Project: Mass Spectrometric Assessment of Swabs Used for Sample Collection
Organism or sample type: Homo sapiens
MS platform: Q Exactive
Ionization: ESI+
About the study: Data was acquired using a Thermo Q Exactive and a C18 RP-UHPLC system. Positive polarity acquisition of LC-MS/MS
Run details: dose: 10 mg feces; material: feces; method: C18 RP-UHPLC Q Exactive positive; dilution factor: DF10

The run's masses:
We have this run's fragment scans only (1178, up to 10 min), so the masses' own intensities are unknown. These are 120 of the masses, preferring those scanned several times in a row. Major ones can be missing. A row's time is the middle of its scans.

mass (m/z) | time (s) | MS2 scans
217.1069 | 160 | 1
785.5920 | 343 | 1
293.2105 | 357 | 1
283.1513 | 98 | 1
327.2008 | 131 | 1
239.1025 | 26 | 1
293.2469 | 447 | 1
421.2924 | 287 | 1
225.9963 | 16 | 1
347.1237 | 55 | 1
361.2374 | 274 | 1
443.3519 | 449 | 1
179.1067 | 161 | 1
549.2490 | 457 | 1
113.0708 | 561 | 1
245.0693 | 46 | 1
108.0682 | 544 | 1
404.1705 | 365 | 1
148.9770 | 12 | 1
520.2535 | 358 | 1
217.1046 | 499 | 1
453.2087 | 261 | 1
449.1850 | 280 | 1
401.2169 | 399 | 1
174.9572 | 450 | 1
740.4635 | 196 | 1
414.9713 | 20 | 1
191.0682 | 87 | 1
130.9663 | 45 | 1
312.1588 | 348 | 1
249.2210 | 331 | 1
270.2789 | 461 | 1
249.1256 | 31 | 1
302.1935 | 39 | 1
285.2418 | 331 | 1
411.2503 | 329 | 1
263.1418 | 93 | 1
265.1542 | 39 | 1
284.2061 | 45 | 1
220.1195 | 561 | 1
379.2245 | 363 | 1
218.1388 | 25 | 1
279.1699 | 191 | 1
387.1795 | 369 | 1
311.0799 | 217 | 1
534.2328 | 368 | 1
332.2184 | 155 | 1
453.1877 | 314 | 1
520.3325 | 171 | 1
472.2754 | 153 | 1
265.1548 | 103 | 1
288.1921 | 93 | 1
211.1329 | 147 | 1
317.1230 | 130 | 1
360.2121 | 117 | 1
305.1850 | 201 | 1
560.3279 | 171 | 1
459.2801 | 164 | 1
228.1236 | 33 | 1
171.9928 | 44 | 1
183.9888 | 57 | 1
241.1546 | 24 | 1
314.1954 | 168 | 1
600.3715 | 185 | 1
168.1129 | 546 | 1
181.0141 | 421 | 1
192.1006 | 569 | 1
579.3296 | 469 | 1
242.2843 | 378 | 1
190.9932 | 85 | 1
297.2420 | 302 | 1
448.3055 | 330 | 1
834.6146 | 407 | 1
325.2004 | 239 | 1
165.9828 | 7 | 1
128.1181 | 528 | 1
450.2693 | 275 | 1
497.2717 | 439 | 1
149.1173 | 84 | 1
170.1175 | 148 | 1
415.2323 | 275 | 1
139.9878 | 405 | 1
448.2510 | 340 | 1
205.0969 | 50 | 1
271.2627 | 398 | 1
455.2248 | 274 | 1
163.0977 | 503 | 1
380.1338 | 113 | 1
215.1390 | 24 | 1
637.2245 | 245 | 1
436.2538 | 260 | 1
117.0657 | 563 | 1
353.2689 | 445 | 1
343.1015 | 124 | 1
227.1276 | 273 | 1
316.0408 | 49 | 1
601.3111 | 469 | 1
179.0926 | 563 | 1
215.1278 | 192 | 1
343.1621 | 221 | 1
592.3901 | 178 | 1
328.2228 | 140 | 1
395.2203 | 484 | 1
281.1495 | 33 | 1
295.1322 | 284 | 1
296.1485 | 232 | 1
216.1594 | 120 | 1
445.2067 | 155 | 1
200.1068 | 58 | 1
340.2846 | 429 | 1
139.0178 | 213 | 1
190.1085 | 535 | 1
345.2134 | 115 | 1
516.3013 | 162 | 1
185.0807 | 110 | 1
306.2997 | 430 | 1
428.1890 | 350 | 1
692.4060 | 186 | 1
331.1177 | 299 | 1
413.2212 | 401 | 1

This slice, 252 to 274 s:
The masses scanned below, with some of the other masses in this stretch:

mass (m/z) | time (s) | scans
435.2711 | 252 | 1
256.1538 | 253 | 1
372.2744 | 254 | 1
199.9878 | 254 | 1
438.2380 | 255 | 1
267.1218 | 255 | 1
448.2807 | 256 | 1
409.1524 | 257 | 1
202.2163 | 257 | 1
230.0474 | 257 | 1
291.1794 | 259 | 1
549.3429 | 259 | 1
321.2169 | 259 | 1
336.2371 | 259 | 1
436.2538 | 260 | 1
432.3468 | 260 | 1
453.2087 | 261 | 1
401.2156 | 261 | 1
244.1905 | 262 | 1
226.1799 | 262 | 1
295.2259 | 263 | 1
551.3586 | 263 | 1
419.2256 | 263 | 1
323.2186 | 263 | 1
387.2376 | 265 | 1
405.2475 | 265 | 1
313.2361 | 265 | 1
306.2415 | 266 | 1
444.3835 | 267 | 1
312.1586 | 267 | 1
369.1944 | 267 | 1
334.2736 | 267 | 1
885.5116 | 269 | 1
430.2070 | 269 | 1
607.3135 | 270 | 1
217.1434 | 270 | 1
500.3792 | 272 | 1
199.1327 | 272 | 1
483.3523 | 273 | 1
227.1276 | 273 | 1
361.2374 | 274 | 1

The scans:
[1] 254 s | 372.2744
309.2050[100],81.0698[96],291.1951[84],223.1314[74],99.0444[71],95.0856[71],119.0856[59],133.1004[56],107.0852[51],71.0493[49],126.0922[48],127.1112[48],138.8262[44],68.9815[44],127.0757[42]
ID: Assigned ions: 309.2050 C18H29O4+, 291.1951 C18H27O3+, 99.0444 C5H7O2+, 81.0698 C6H9+. Ion formula C20H38NO5+; adduct and structure open.

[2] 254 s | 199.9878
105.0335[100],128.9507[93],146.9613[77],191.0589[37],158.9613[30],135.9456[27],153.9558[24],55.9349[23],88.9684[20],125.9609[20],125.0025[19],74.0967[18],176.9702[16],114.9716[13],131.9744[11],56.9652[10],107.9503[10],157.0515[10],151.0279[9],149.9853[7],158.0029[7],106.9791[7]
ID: Reads as iron adduct ion (FeC5H8N2O3+).

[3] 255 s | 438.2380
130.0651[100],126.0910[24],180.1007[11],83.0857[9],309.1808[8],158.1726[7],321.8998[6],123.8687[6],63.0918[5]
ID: Likely formula C25H31N3O4 ([M+H]+, ion C25H32N3O4+).

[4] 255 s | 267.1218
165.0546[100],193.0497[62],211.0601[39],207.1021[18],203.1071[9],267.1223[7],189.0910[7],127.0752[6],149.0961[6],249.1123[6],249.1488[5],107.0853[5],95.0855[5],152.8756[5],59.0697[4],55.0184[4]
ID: Ion formula C14H19O5+; adduct and structure open.

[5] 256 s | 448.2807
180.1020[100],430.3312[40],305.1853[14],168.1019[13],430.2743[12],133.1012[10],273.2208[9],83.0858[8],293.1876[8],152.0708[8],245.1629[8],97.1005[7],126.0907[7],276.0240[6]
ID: Fragments: 305.1853 C17H25N2O3+, 180.1020 C10H14NO2+, 168.1019 C9H14NO2+, 133.1012 C10H13+. Best ion formula, uncertain: C24H38N3O5+.

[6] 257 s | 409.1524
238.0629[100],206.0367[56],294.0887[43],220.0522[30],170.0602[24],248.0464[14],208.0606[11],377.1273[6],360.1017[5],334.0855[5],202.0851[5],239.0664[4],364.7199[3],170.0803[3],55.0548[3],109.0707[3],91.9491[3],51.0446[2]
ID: Fragment formulas: 294.0887 C15H17ClNO3+, 248.0464 C13H11ClNO2+, 238.0629 C12H13ClNO2+, 220.0522 C12H11ClNO+, 206.0367 C11H9ClNO+, 170.0602 C11H8NO+. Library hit: amlodipine; C20H25ClN2O5; [M+H]+; c1(Cl)ccccc1C1C(C(=O)OC)=C(C)NC(COCCN)=C1C(=O)OCC. Stereochemistry is not determined.

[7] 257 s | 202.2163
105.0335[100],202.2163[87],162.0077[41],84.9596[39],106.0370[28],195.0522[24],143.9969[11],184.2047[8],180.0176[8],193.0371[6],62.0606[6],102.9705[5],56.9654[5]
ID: Best ion formula, uncertain: C12H28NO+.

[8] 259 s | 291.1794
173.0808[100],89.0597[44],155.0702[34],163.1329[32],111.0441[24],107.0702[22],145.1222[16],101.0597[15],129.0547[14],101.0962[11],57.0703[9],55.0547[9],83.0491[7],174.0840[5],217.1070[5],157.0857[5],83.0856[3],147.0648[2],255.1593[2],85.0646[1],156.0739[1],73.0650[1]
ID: Fragments: 173.0808 C8H13O4+, 163.1329 C8H19O3+, 155.0702 C8H11O3+, 111.0441 C6H7O2+, 107.0702 C4H11O3+, 89.0597 C4H9O2+. Likely formula C14H26O6 ([M+H]+, ion C14H27O6+).
Possible structures for C14H26O6 [M+H]+ (probability): 6-[2-(2-butoxyethoxy)ethoxy]-6-oxohexanoic acid, CCCCOCCOCCOC(=O)CCCCC(=O)O, p=0.46; something else, p=0.54

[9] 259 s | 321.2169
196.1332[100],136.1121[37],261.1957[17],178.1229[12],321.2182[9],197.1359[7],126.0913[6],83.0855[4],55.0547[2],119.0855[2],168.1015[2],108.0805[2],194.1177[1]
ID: Assigned product ions: 261.1957 C16H25N2O+, 196.1332 C11H18NO2+, 136.1121 C9H14N+. Best ion formula, uncertain: C18H29N2O3+.

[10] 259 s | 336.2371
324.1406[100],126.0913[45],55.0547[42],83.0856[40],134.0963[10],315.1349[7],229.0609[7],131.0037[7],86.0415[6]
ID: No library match. No formula scored well. Small ions: 134.0963 C9H12N+, 126.0913 C7H12NO+, 83.0856 C6H11+, 55.0547 C4H7+.

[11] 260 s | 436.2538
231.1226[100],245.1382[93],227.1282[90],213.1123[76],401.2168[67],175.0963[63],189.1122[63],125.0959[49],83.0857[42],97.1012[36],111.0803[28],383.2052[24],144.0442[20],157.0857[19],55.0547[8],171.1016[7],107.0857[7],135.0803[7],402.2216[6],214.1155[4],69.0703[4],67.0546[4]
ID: Assigned product ions: 245.1382 C12H21O5+, 231.1226 C11H19O5+. Ion formula C20H38NO9+; adduct and structure open. Likely class: Glycerolipids.

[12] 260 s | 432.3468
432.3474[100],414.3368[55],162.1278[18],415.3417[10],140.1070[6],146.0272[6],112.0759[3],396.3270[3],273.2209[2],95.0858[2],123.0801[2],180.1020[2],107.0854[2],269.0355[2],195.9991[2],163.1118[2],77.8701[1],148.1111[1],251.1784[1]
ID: Assigned ions: 414.3368 C27H44NO2+, 162.1278 C11H16N+. Likely formula C27H45NO3 ([M+H]+, ion C27H46NO3+). Likely class: Steroids and steroid derivatives.

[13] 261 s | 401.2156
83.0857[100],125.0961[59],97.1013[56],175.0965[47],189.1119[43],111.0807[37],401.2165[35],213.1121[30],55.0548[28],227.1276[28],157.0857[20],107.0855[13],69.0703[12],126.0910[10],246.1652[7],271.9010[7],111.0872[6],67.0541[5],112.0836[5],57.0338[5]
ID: Assigned product ions: 125.0961 C8H13O+, 97.1013 C7H13+, 83.0857 C6H11+. Best ion formula, uncertain: C20H33O8+.

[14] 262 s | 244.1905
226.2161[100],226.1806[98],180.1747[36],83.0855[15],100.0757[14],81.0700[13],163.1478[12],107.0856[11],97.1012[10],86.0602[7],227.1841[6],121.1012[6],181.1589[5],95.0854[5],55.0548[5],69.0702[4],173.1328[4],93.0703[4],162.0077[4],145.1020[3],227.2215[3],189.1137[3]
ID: Fragment formulas: 226.1806 C13H24NO2+, 180.1747 C12H22N+, 83.0855 C6H11+. Likely formula C13H25NO3 ([M+H]+, ion C13H26NO3+).
Possible structures for C13H25NO3 [M+H]+ (probability): 13-amino-13-oxotridecanoic acid, NC(=O)CCCCCCCCCCCC(=O)O (in silico), p=0.09; N-Undecanoylglycine, CCCCCCCCCCC(=O)NCC(=O)O, p=0.05; something else, p=0.86

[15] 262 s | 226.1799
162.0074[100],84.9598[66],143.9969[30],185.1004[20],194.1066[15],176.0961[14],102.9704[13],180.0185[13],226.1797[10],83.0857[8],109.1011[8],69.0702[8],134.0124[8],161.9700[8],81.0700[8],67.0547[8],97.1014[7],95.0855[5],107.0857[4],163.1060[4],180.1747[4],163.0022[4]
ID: Best ion formula, uncertain: C13H24NO2+. A better scan would help confirm this. Much of the strong signal is not assigned to this ion.

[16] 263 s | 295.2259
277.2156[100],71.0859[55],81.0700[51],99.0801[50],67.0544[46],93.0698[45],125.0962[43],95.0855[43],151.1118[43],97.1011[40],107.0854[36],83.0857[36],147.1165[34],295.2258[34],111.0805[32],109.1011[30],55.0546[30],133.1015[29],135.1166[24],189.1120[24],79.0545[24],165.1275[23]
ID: Assigned ions: 277.2156 C18H29O2+, 71.0859 C5H11+. Likely formula C18H30O3 ([M+H]+, ion C18H31O3+). Likely class: Fatty Acyls.

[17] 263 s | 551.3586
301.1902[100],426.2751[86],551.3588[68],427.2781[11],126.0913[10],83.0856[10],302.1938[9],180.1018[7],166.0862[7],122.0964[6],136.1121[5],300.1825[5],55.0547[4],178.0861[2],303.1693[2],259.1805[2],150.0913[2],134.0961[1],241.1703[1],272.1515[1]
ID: Peaks explained: 426.2751 C25H36N3O3+, 301.1902 C18H25N2O2+, 126.0913 C7H12NO+, 83.0856 C6H11+. Best ion formula, uncertain: C32H47N4O4+.

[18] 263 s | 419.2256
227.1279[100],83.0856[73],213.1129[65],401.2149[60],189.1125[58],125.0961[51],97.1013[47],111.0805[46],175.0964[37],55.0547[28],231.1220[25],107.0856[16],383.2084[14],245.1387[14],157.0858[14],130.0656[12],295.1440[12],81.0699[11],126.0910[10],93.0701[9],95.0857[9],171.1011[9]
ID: Best ion formula, uncertain: C20H35O9+.

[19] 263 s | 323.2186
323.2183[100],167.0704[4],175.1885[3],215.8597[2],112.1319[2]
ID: Best ion formula, uncertain: C17H32NaO4+. Another ion of the same compound would help confirm this.

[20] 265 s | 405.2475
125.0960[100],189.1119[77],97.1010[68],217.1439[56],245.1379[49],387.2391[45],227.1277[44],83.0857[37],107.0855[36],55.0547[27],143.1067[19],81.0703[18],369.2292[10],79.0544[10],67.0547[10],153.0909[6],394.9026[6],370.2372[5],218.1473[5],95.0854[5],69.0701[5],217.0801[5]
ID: Peaks explained: 189.1119 C9H17O4+, 125.0960 C8H13O+. Best ion formula, uncertain: C20H37O8+.

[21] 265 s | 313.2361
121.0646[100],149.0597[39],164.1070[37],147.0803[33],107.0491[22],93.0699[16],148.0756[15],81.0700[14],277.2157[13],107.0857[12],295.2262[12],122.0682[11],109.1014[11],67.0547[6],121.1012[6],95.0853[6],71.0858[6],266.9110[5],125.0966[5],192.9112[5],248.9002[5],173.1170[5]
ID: Assigned ions: 149.0597 C9H9O2+, 121.0646 C8H9O+. Best ion formula, uncertain: C18H33O4+.

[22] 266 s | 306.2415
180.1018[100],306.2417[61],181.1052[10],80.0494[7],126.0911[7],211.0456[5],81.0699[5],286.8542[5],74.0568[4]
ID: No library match. Tentative formulas, best first: C19H32NO2+, score 0.22. Small ions: 80.0494 C5H6N+.

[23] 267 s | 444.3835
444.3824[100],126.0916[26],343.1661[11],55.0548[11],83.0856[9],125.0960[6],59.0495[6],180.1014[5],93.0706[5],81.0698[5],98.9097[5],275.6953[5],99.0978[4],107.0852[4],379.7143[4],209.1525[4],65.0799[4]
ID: Fragments: 126.0916 C7H12NO+, 55.0548 C4H7+. Best ion formula, uncertain: C29H50NO2+.

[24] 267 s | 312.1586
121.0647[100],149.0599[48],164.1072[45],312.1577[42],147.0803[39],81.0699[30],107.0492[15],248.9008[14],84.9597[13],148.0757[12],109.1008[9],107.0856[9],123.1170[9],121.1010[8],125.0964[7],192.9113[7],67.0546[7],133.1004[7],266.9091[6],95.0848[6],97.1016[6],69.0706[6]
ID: Fragment formulas: 149.0599 C9H9O2+, 121.0647 C8H9O+. Ion formula C19H22NO3+; adduct and structure open.

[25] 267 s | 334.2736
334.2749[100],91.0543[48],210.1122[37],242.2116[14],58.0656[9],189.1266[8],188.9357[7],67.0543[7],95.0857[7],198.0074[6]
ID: Assigned ions: 242.2116 C14H28NO2+, 91.0543 C7H7+, 58.0656 C3H8N+. Likely formula C21H36NO2 ([M]+, ion C21H36NO2+).
Possible structures for C21H36NO2 [M]+ (probability): C[N+](C)(CCCCCCCCCCCC(=O)O)Cc1ccccc1 (in silico), p=0.22; something else, p=0.78

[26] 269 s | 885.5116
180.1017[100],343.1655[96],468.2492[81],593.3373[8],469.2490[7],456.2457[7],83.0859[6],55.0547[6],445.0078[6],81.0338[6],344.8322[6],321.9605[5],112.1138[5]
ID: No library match. No formula scored well. Small ions: 83.0859 C6H11+, 81.0338 C5H5O+, 55.0547 C4H7+.

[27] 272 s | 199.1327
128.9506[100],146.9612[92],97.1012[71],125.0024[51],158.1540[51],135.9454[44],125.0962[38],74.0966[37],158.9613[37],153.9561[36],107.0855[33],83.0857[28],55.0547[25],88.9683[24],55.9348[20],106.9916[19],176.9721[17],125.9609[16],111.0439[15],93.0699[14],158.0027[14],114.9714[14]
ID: Ion formula C11H19O3+; adduct and structure open. A better scan would help confirm this. Much of the strong signal is not assigned to this ion.

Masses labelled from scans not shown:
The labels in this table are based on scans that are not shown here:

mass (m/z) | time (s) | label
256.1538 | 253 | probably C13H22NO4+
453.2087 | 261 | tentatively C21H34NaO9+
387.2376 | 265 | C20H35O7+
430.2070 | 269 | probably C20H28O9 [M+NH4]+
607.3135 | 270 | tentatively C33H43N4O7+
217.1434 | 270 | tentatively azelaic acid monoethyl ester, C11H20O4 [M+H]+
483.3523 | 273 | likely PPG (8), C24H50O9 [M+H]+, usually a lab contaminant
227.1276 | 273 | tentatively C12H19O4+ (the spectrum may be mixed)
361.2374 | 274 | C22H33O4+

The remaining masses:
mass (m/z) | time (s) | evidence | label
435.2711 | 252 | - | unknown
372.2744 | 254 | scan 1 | C20H38NO5+
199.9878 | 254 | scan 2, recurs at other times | probably an iron adduct ion (perhaps background, or a peak's tail)
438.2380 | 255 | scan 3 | probably C25H31N3O4 [M+H]+
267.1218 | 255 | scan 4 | C14H19O5+
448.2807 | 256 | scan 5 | tentatively C24H38N3O5+
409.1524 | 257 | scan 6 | putatively amlodipine, C20H25ClN2O5 [M+H]+
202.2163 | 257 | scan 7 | tentatively C12H28NO+
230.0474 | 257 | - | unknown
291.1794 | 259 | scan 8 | probably C14H26O6 [M+H]+
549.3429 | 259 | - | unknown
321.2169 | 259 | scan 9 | tentatively C18H29N2O3+
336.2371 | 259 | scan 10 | unknown
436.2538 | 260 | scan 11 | C20H38NO9+
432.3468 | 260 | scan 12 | probably C27H45NO3 [M+H]+
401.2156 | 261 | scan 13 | tentatively C20H33O8+
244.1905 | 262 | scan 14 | probably C13H25NO3 [M+H]+
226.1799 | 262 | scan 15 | tentatively C13H24NO2+ (the spectrum may be mixed)
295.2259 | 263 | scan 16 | probably C18H30O3 [M+H]+
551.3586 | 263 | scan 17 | tentatively C32H47N4O4+
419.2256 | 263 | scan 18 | tentatively C20H35O9+
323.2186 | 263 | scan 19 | tentatively C17H32NaO4+
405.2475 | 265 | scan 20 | tentatively C20H37O8+
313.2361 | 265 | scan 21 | tentatively C18H33O4+
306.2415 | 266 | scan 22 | unknown
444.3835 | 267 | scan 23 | tentatively C29H50NO2+
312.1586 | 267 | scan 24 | C19H22NO3+
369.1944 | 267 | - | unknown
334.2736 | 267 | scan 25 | probably C21H36NO2 [M]+
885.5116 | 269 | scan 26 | unknown
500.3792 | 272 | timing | probably [M+NH4]+ of the molecule that gives 483.3523 (likely PPG (8)), usually a lab contaminant
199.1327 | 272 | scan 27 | probably C11H19O3+ (the spectrum may be mixed)

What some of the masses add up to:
- At 273 s, 2 masses probably come from one molecule, likely PPG (8) (C24H50O9), usually a lab contaminant: 483.3523 [M+H]+ and 500.3792 [M+NH4]+.